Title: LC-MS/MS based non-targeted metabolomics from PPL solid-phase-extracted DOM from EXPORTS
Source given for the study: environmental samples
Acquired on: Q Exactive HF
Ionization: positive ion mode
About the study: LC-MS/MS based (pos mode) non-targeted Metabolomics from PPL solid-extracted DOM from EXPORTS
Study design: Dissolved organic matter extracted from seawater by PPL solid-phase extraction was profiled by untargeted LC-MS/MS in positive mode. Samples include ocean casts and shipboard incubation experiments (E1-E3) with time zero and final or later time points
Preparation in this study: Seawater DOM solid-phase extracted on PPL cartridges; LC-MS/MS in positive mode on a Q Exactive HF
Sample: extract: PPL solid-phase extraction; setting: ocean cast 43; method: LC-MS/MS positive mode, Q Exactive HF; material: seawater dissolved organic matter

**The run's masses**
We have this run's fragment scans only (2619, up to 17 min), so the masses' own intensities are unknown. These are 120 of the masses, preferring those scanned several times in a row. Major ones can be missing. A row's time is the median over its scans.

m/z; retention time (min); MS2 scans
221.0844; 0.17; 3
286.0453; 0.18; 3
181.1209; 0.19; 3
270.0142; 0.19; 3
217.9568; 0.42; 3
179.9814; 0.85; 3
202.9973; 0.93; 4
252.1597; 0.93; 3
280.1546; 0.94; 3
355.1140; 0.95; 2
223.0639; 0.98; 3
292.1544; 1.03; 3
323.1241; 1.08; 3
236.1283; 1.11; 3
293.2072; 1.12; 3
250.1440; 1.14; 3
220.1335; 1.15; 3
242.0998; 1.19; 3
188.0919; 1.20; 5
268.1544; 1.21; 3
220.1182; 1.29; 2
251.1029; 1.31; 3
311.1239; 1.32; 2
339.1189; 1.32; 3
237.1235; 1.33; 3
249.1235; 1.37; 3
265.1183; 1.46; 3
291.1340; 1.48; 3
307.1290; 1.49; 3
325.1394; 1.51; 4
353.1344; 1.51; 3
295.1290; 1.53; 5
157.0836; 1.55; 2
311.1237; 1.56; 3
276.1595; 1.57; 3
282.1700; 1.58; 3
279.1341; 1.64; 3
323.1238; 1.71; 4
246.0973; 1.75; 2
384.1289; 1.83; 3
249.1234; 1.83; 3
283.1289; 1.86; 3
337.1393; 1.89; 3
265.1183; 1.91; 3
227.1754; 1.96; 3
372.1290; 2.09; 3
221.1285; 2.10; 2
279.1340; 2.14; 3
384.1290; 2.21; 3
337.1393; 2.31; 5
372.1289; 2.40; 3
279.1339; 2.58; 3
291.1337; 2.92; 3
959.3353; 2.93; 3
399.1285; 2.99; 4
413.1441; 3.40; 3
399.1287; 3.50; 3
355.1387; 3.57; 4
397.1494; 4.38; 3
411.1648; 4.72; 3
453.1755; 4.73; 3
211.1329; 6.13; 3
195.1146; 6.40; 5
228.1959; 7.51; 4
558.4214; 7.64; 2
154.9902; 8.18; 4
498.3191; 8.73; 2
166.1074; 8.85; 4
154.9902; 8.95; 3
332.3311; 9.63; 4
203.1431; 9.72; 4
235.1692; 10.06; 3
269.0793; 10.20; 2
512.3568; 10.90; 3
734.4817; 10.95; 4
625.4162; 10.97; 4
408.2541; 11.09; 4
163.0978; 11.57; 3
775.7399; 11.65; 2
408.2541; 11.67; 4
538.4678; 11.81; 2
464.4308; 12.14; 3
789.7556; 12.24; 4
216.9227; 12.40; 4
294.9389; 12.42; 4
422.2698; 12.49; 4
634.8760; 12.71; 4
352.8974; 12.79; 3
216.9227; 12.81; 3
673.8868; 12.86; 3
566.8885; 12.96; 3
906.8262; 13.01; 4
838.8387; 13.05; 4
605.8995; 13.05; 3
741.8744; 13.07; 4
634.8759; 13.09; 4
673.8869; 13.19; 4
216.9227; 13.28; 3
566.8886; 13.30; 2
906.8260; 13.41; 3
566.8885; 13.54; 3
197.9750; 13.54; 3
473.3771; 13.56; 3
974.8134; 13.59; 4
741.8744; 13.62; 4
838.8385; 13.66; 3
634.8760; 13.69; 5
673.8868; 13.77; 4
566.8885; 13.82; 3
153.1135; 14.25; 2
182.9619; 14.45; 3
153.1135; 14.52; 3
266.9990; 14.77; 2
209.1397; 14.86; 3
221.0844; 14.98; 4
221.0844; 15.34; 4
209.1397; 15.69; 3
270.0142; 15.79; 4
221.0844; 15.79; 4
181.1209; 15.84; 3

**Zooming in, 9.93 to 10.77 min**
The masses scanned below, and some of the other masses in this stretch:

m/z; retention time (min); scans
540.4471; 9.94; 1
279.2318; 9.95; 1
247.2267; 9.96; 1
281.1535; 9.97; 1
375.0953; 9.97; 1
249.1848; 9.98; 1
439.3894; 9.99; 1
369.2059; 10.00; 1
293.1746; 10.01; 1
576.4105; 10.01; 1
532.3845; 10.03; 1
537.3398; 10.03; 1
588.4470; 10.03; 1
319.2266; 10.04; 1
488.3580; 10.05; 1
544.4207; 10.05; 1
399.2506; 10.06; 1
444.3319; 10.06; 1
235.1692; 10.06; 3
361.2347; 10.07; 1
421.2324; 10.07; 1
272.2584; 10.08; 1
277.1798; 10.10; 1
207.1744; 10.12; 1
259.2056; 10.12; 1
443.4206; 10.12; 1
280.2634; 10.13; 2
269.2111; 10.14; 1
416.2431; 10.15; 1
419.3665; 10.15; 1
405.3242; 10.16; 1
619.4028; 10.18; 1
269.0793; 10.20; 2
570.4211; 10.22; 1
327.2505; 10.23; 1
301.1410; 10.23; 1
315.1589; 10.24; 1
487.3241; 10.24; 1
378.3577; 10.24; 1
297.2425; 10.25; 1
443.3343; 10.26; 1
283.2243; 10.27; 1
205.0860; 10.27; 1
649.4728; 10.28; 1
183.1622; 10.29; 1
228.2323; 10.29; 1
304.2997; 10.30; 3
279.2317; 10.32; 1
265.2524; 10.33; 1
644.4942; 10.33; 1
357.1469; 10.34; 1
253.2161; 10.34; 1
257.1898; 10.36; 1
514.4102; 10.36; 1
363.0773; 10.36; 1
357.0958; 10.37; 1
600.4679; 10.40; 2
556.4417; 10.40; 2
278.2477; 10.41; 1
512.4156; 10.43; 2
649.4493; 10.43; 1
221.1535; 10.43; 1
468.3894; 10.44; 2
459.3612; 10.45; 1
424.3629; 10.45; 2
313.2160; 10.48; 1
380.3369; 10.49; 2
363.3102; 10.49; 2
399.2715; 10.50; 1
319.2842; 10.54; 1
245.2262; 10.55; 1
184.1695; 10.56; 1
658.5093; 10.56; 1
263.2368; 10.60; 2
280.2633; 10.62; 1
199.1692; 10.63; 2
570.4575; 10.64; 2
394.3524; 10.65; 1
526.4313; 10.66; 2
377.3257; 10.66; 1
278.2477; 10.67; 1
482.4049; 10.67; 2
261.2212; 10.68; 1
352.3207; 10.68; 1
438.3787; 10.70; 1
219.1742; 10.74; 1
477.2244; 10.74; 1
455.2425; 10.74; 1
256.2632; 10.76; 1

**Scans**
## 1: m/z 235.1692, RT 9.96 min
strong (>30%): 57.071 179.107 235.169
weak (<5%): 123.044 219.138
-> [M+H]+ of C15H22O2, probably 3,5-Ditert-butyl-4-hydroxybenzaldehyde, CC(C)(C)c1cc(C=O)cc(C(C)(C)C)c1O.
Peak formulas, by exact mass: 235.169 precursor; 179.107 C11H15O2+ (piece *c1cc(C=O)cc(C(C)(C)C)c1O); 123.044 C7H7O2+ loss of C8H16; 57.071 C4H9+ (piece *C(C)(C)C)
Structure candidates for C15H22O2 [M+H]+, most likely first: 3,5-Ditert-butyl-4-hydroxybenzaldehyde, CC(C)(C)c1cc(C=O)cc(C(C)(C)C)c1O 88%; 3,5-Di-tert-butylsalicylaldehyde, CC(C)(C)c1cc(C=O)c(O)c(C(C)(C)C)c1 6%; none of these 6%

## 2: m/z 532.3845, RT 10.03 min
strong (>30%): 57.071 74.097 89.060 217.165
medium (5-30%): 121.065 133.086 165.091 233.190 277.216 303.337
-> The ion is C28H54NO8+. A better scan would help confirm this.
Peak formulas, by exact mass: 277.216 C18H29O2+; 233.190 C16H25O+; 165.091 C10H13O2+; 121.065 C8H9O+; 57.071 C4H9+

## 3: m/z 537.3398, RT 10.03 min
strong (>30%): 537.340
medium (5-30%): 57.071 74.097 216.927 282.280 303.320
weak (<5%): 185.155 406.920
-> The ion is C28H50NaO8+. Another ion of the same compound would help confirm this.

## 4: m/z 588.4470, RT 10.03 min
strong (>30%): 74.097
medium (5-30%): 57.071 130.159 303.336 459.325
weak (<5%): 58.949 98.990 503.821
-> Ranked ion formulas (unconfirmed): C32H62NO8+ 0.58. If C32H62NO8+: fragment formulas: 130.159 C8H20N+, 74.097 C4H12N+, 57.071 C4H9+.

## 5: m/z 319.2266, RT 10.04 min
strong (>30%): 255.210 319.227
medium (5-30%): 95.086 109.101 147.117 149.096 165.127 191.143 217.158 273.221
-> Likely formula C20H30O3 ([M+H]+, ion C20H31O3+).
Peak formulas, by exact mass: 319.227 precursor; 191.143 C13H19O+ loss of C7H12O2; 165.127 C11H17O+ loss of C9H14O2; 149.096 C10H13O+ loss of C10H18O2; 147.117 C11H15+ loss of C9H16O3; 109.101 C8H13+; 95.086 C7H11+

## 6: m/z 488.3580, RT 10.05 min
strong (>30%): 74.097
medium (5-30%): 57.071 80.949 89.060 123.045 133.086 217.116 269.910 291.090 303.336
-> Tentative composition C26H50NO7+.
Peak formulas, by exact mass: 123.045 C7H7O2+; 57.071 C4H9+

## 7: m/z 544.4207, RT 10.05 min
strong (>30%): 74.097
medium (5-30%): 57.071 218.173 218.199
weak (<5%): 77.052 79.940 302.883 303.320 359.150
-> By mass alone: 74.097 C4H12N+, 57.071 C4H9+.

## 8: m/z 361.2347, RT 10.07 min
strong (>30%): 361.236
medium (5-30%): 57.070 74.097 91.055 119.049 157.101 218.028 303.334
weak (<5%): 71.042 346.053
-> The ion is C20H34NaO4+. Another ion of the same compound would help confirm this.

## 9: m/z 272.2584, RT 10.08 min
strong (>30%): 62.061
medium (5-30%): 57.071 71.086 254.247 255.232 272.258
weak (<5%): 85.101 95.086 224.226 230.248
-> Level 3: NAE 14:0 | C16H33NO2 | [M+H]+.
Peak formulas, by exact mass: 272.258 precursor; 95.086 C7H11+; 85.101 C6H13+ loss of C10H21NO2; 71.086 C5H11+; 62.061 C2H8NO+; 57.071 C4H9+

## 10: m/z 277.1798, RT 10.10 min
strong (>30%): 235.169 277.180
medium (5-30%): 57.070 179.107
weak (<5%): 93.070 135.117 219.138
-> [M+H]+ of C17H24O3; a weak lead is (2,6-ditert-butyl-4-formylphenyl) acetate, CC(=O)Oc1c(C(C)(C)C)cc(C=O)cc1C(C)(C)C or something close to it.
Peak formulas, by exact mass: 277.180 precursor; 235.169 C15H23O2+ loss of C2H2O; 179.107 C11H15O2+ loss of C6H10O; 57.070 C4H9+
Structure candidates for C17H24O3 [M+H]+, most likely first: (2,6-ditert-butyl-4-formylphenyl) acetate, CC(=O)Oc1c(C(C)(C)C)cc(C=O)cc1C(C)(C)C 38%; (2,4-ditert-butyl-6-formylphenyl) acetate, CC(=O)Oc1c(C=O)cc(C(C)(C)C)cc1C(C)(C)C 5%; (3,6-ditert-butyl-2-formylphenyl) acetate, CC(=O)Oc1c(C(C)(C)C)ccc(C(C)(C)C)c1C=O 3%; CC(=O)OC=C1C=C(C(C)(C)C)C(=O)C(C(C)(C)C)=C1 3%; none of these 51%

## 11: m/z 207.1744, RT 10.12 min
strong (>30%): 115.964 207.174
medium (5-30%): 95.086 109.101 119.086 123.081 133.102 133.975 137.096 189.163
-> Likely formula C14H22O ([M+H]+, ion C14H23O+).
Peak formulas, by exact mass: 207.174 precursor; 137.096 C9H13O+ loss of C5H10; 133.102 C10H13+ loss of C4H10O; 123.081 C8H11O+ loss of C6H12; 119.086 C9H11+ loss of C5H12O; 109.101 C8H13+ loss of C6H10O; 95.086 C7H11+ loss of C7H12O

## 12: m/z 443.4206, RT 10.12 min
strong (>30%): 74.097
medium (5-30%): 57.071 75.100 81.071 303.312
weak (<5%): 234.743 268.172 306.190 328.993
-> By mass alone: 81.071 C6H9+, 74.097 C4H12N+. Ranked ion formulas (unconfirmed): C26H55N2O3+ 0.42.

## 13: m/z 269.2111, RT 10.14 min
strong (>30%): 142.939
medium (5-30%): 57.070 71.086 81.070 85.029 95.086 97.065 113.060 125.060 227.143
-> Tentative composition C16H29O3+.

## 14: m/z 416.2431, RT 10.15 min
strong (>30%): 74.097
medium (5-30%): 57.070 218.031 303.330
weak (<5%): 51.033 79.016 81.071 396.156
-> Tentative composition C24H34NO5+. A better scan would help confirm this.
Peak formulas, by exact mass: 81.071 C6H9+; 74.097 C4H12N+; 57.070 C4H9+

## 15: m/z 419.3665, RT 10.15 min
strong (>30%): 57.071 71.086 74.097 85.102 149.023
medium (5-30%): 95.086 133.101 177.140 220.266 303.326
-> By mass alone: 133.101 C10H13+, 95.086 C7H11+, 85.102 C6H13+, 74.097 C4H12N+, 71.086 C5H11+, 57.071 C4H9+.

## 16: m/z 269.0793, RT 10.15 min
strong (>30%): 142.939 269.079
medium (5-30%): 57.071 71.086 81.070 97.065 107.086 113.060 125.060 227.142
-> By mass alone: 125.060 C7H9O2+, 113.060 C6H9O2+, 107.086 C8H11+, 97.065 C6H9O+, 81.070 C6H9+, 71.086 C5H11+, 57.071 C4H9+.

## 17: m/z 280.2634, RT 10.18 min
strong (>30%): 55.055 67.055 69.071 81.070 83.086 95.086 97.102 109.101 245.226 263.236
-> A weak lead: FA 18:2 amide, C18H33NO, [M+H]+.
Peak formulas, by exact mass: 245.226 C18H29+ loss of H2O + NH3; 109.101 C8H13+ loss of C10H21NO; 97.102 C7H13+ loss of C11H21NO; 95.086 C7H11+ loss of C11H23NO; 83.086 C6H11+ loss of C12H23NO; 81.070 C6H9+ loss of C12H25NO; 69.071 C5H9+; 67.055 C5H7+; 55.055 C4H7+

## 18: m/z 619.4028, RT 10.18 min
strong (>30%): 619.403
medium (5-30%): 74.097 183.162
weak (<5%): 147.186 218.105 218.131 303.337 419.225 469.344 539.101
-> The ion is C30H60NaO11+. Another ion of the same compound would help confirm this.

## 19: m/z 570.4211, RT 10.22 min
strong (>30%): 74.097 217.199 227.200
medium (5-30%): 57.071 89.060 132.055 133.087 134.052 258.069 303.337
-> The ion is C28H60NO10+.
Peak formulas, by exact mass: 227.200 C14H27O2+; 133.087 C6H13O3+; 89.060 C4H9O2+; 57.071 C4H9+

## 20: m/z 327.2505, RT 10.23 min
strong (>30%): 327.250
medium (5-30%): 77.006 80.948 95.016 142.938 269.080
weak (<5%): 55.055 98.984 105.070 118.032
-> The ion is C17H36NaO4+. Another ion of the same compound would help confirm this.

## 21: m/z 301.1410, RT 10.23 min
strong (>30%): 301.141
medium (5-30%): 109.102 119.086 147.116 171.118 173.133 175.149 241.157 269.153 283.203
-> The ion is C16H22NaO4+.
Peak formulas, by exact mass: 301.141 precursor; 175.149 C13H19+ loss of C3H3NaO4; 173.133 C13H17+ loss of C3H5NaO4; 171.118 C13H15+ loss of C3H7NaO4; 147.116 C11H15+ loss of C5H7NaO4; 119.086 C9H11+ loss of C7H11NaO4; 109.102 C8H13+ loss of C8H9NaO4

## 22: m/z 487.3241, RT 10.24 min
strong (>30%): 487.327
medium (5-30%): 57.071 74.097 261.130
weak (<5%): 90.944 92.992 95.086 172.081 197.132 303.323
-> The ion is C24H48NaO8+. A better scan would help confirm this.

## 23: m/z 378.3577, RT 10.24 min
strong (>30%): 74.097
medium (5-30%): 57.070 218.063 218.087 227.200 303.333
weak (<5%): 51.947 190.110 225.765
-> By mass alone: 74.097 C4H12N+, 57.070 C4H9+.

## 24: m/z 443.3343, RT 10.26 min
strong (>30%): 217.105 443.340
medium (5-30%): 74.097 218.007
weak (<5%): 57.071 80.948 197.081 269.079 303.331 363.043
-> By mass alone: 74.097 C4H12N+.

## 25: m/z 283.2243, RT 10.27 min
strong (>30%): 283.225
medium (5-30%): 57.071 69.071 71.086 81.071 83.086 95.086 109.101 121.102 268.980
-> [M+Na]+ of C15H32O3; a weak lead is 2-(2-undecoxyethoxy)ethanol, CCCCCCCCCCCOCCOCCO or something close to it. Another ion of the same compound would help confirm this.
Peak formulas, by exact mass: 283.225 precursor; 121.102 C9H13+; 109.101 C8H13+; 95.086 C7H11+; 83.086 C6H11+; 81.071 C6H9+; 71.086 C5H11+; 69.071 C5H9+; 57.071 C4H9+

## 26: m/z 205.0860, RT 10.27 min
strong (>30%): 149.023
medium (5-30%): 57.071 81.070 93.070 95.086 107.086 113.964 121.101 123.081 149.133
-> Tentatively Monobutyl phthalate, CCCCOC(=O)c1ccccc1C(=O)O (C12H14O4, [M+H-H2O]+).
Peak formulas, by exact mass: 149.023 C8H5O3+ loss of C4H8; 123.081 C8H11O+ loss of C4H2O2; 121.101 C9H13+ loss of C3O3; 107.086 C8H11+ loss of C4H2O3; 93.070 C7H9+ loss of C5H4O3; 81.070 C6H9+ loss of C6H4O3; 57.071 C4H9+ loss of C8H4O3
Structure candidates for C12H14O4 [M+H-H2O]+, most likely first: Monobutyl phthalate, CCCCOC(=O)c1ccccc1C(=O)O 56%; none of these 44%

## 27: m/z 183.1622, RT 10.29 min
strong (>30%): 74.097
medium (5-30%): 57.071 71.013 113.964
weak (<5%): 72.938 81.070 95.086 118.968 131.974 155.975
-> By mass alone: 74.097 C4H12N+.

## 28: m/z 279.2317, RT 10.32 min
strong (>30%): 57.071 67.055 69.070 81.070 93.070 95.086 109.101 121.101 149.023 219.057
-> The ion is C18H31O2+.
Peak formulas, by exact mass: 121.101 C9H13+ loss of C9H18O2; 109.101 C8H13+ loss of C10H18O2; 95.086 C7H11+ loss of C11H20O2; 93.070 C7H9+ loss of C11H22O2; 81.070 C6H9+ loss of C12H22O2; 69.070 C5H9+; 67.055 C5H7+; 57.071 C4H9+

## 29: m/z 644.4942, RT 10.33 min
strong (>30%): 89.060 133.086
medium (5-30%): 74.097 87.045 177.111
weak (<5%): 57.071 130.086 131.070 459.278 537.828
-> [M+NH4]+ of C32H66O11; a weak lead is CCCCCCCCCCCCOCCOCCOCCOCCOCCOCCOCCOCCOCCOCCO or something close to it. Likely class: Organooxygen compounds.
Peak formulas, by exact mass: 133.086 C6H13O3+; 89.060 C4H9O2+; 87.045 C4H7O2+

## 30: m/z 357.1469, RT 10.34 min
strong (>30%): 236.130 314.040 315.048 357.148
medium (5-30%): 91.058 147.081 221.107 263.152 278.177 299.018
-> No confident match or formula.

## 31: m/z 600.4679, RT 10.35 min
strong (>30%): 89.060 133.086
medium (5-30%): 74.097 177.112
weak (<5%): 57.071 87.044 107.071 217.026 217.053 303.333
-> Likely Polidocanol, CCCCCCCCCCCCOCCOCCOCCOCCOCCOCCOCCOCCOCCO or a close isomer (C30H62O10, [M+NH4]+). Likely class: Organooxygen compounds.
Peak formulas, by exact mass: 177.112 C8H17O4+; 133.086 C6H13O3+; 89.060 C4H9O2+; 87.044 C4H7O2+

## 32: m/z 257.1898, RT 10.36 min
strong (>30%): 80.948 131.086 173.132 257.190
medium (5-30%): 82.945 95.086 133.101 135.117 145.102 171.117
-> The ion is C18H25O+.
Peak formulas, by exact mass: 257.190 precursor; 173.132 C13H17+ loss of C5H8O; 171.117 C13H15+ loss of C5H10O; 145.102 C11H13+ loss of C7H12O; 135.117 C10H15+ loss of C8H10O; 133.101 C10H13+ loss of C8H12O; 131.086 C10H11+ loss of C8H14O; 95.086 C7H11+ loss of C11H14O

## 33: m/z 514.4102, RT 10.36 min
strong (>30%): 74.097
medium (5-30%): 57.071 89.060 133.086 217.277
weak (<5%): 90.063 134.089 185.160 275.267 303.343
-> By mass alone: 133.086 C6H13O3+, 89.060 C4H9O2+, 74.097 C4H12N+. Commonly read as 89.060 (polyethylene glycol unit), though other structures fit. Ranked ion formulas (unconfirmed): C29H56NO6+ 0.61.

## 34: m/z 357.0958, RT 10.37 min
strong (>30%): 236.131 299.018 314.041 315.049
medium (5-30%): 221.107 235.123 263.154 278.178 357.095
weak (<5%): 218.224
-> Tentative composition C19H22BrN2+.

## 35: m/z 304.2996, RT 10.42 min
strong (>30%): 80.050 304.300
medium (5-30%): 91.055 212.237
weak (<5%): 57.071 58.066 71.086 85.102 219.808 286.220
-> [M]+ of C21H38N; a weak lead is Benzododecinium, CCCCCCCCCCCC[N+](C)(C)Cc1ccccc1 or something close to it.
Peak formulas, by exact mass: 304.300 precursor; 212.237 C14H30N+ loss of C7H8; 91.055 C7H7+; 85.102 C6H13+; 80.050 C5H6N+; 71.086 C5H11+; 58.066 C3H8N+; 57.071 C4H9+

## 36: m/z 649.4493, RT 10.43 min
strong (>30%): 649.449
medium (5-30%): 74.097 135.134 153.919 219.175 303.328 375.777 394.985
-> The ion is C32H66NaO11+. Another ion of the same compound would help confirm this.

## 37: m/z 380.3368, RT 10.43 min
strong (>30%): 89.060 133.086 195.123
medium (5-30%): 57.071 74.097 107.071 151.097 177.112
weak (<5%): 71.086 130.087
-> Likely 3,6,9,12-Tetraoxatetracosan-1-ol, CCCCCCCCCCCCOCCOCCOCCOCCO or a close isomer (C20H42O5, [M+NH4]+). Likely class: Organooxygen compounds.
Peak formulas, by exact mass: 195.123 C8H19O5+ loss of C12H27N; 151.097 C6H15O4+; 107.071 C4H11O3+; 57.071 C4H9+

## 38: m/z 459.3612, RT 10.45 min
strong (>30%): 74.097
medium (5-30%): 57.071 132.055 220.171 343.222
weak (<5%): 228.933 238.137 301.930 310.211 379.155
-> By mass alone: 74.097 C4H12N+, 57.071 C4H9+. Ranked ion formulas (unconfirmed): C25H51N2O3S+ 0.19.

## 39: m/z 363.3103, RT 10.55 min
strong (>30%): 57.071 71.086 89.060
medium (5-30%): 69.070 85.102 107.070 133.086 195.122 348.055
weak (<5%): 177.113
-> Appears at about the same time as scan 37, and together they fit one molecule, C20H42O5, as [M+NH4]+ there and [M+H]+ here. [M+H]+ of C20H42O5. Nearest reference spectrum 3,6,9,12-Tetraoxatetracosan-1-ol, C(COCCO)OCCOCCOCCCCCCCCCCCC; the fit is partial, so an isomer is as likely. Chain isomers are possible.
Peak formulas, by exact mass: 107.070 C4H11O3+; 85.102 C6H13+; 71.086 C5H11+; 69.070 C5H9+; 57.071 C4H9+

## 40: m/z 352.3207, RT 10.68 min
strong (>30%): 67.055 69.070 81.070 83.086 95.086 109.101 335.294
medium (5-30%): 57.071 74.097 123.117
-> The ion is C22H42NO2+.
Peak formulas, by exact mass: 123.117 C9H15+; 109.101 C8H13+; 95.086 C7H11+; 83.086 C6H11+; 81.070 C6H9+; 69.070 C5H9+; 67.055 C5H7+; 57.071 C4H9+

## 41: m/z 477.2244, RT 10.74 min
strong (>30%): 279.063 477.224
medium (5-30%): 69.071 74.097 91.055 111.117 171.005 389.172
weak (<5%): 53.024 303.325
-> [M+Na]+ of C27H34O6; a weak lead is CC(C)C(=O)OCC(C)(C)C(OC(=O)c1ccccc1C(=O)OCc1ccccc1)C(C)C or something close to it.
Peak formulas, by exact mass: 477.224 precursor; 389.172 C23H26NaO4+ loss of C4H8O2; 279.063 C15H12NaO4+ loss of C12H22O2; 111.117 C8H15+; 91.055 C7H7+; 69.071 C5H9+

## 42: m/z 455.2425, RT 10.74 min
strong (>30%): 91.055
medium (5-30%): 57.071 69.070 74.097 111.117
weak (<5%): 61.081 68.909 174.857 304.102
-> Appears at about the same time as scan 41, and the two masses fit one molecule, C27H34O6, as [M+Na]+ there and [M+H]+ here. So this ion is probably C27H35O6+.
Peak formulas, by exact mass: 111.117 C8H15+; 91.055 C7H7+; 69.070 C5H9+; 57.071 C4H9+
Structure candidates for C27H34O6 [M+H]+, most likely first: CC(C)C(=O)OCC(C)(C)C(OC(=O)c1ccccc1C(=O)OCc1ccccc1)C(C)C 46%; CCCC(=O)OCC(C)(C)C(OC(=O)c1ccccc1C(=O)OCc1ccccc1)C(C)C 3%; none of these 51%

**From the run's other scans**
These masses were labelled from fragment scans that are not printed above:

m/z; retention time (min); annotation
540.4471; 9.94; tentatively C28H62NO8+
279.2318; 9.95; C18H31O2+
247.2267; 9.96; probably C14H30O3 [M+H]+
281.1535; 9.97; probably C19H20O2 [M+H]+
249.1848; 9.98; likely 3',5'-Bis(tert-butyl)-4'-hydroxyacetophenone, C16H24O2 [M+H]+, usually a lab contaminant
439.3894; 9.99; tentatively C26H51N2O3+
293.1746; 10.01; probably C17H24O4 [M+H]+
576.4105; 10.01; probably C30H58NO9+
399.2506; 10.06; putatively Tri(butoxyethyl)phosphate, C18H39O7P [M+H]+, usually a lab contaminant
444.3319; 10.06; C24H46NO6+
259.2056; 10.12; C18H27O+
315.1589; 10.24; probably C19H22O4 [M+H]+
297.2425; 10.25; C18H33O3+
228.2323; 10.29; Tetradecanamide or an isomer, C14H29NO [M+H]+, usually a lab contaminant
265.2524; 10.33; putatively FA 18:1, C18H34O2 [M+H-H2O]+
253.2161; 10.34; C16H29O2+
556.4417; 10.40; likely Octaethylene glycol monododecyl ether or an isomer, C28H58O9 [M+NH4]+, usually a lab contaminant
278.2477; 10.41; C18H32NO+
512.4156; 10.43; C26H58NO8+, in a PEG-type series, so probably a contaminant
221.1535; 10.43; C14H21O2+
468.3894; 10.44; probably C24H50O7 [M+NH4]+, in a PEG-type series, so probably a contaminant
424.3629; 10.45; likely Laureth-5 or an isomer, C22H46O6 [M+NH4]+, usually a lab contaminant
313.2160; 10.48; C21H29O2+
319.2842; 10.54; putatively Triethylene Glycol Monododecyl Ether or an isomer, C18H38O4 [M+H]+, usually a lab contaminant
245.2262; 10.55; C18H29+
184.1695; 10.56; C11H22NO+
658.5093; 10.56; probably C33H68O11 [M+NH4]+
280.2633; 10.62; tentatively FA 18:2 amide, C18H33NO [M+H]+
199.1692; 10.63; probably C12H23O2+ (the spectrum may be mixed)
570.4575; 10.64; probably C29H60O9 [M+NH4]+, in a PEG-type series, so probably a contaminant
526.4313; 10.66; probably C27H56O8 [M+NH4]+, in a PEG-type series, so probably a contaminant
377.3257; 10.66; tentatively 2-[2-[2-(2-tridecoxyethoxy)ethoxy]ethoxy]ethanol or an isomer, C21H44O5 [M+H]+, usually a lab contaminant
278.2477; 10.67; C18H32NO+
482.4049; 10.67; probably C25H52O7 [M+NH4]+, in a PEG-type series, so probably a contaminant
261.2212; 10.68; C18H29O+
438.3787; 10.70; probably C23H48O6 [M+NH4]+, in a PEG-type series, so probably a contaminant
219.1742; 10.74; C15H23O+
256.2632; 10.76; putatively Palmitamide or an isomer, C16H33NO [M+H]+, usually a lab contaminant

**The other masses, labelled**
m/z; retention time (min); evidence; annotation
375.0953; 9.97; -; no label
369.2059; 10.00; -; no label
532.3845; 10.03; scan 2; probably C28H54NO8+
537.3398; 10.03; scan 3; probably C28H50NaO8+
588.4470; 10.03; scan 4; no label
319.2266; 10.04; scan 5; probably C20H30O3 [M+H]+
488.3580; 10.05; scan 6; tentatively C26H50NO7+
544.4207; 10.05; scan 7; no label
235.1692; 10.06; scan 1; likely 3,5-Ditert-butyl-4-hydroxybenzaldehyde, C15H22O2 [M+H]+, usually a lab contaminant
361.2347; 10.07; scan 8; probably C20H34NaO4+
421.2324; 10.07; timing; probably [M+Na]+ of the molecule that gives 399.2506 (putatively Tri(butoxyethyl)phosphate), usually a lab contaminant
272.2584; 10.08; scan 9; NAE 14:0, C16H33NO2 [M+H]+
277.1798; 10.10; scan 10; tentatively (2,6-ditert-butyl-4-formylphenyl) acetate or an isomer, C17H24O3 [M+H]+, usually a lab contaminant
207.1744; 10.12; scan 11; probably C14H22O [M+H]+
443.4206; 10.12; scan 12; no label
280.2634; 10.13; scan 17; tentatively FA 18:2 amide, C18H33NO [M+H]+
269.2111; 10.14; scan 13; tentatively C16H29O3+
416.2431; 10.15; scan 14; tentatively C24H34NO5+
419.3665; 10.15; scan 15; no label
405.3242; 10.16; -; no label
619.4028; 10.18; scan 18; probably C30H60NaO11+
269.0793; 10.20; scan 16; no label
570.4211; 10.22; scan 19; C28H60NO10+
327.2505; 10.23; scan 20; probably C17H36NaO4+
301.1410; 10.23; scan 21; C16H22NaO4+
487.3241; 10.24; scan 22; probably C24H48NaO8+
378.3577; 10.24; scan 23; no label
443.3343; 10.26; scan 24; no label
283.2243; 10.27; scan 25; tentatively 2-(2-undecoxyethoxy)ethanol or an isomer, C15H32O3 [M+Na]+, usually a lab contaminant
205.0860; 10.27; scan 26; tentatively Monobutyl phthalate, C12H14O4 [M+H-H2O]+, usually a lab contaminant
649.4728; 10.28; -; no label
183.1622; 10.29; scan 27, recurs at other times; no label (perhaps background, or a peak's tail)
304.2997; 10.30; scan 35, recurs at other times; tentatively Benzododecinium or an isomer, C21H38N [M]+, usually a lab contaminant (perhaps background, or a peak's tail)
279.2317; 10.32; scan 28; C18H31O2+
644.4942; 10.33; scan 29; tentatively CCCCCCCCCCCCOCCOCCOCCOCCOCCOCCOCCOCCOCCOCCO or an isomer, C32H66O11 [M+NH4]+, usually a lab contaminant
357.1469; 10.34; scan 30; no label
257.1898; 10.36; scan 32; C18H25O+
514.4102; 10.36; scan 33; no label
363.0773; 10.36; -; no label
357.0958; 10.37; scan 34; tentatively C19H22BrN2+
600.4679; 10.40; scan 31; likely Polidocanol or an isomer, C30H62O10 [M+NH4]+, usually a lab contaminant
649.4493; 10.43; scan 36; probably C32H66NaO11+
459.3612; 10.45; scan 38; no label
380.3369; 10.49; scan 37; likely 3,6,9,12-Tetraoxatetracosan-1-ol or an isomer, C20H42O5 [M+NH4]+, usually a lab contaminant
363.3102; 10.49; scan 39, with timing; probably [M+H]+ of the molecule that gives 380.3369 (likely 3,6,9,12-Tetraoxatetracosan-1-ol or an isomer), usually a lab contaminant
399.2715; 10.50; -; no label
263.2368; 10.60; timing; probably [M+H-NH3]+ of the molecule that gives 280.2633 (tentatively FA 18:2 amide)
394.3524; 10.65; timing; probably [M+NH4]+ of the molecule that gives 377.3257 (C21H44O5), usually a lab contaminant
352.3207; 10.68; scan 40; C22H42NO2+
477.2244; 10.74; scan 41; tentatively CC(C)C(=O)OCC(C)(C)C(OC(=O)c1ccccc1C(=O)OCc1ccccc1)C(C)C or an isomer, C27H34O6 [M+Na]+, usually a lab contaminant
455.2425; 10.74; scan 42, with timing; probably [M+H]+ of the molecule that gives 477.2244 (C27H34O6), usually a lab contaminant

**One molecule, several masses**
- At 10.06 min, 2 masses probably come from one molecule, putatively Tri(butoxyethyl)phosphate (C18H39O7P), usually a lab contaminant: 399.2506 [M+H]+ and 421.2324 [M+Na]+.
- At 10.49 min, 2 masses probably come from one molecule, likely 3,6,9,12-Tetraoxatetracosan-1-ol or an isomer (C20H42O5), usually a lab contaminant: 380.3369 [M+NH4]+ and 363.3102 [M+H]+.
- At 10.62 min, 2 masses probably come from one molecule, tentatively FA 18:2 amide (C18H33NO): 280.2633 [M+H]+ and 263.2368 [M+H-NH3]+.
- At 10.66 min, 2 masses probably come from one molecule, tentatively 2-[2-[2-(2-tridecoxyethoxy)ethoxy]ethoxy]ethanol or an isomer (C21H44O5), usually a lab contaminant: 377.3257 [M+H]+ and 394.3524 [M+NH4]+.
- At 10.74 min, 2 masses probably come from one molecule, tentatively CC(C)C(=O)OCC(C)(C)C(OC(=O)c1ccccc1C(=O)OCc1ccccc1)C(C)C or an isomer (C27H34O6), usually a lab contaminant: 477.2244 [M+Na]+ and 455.2425 [M+H]+.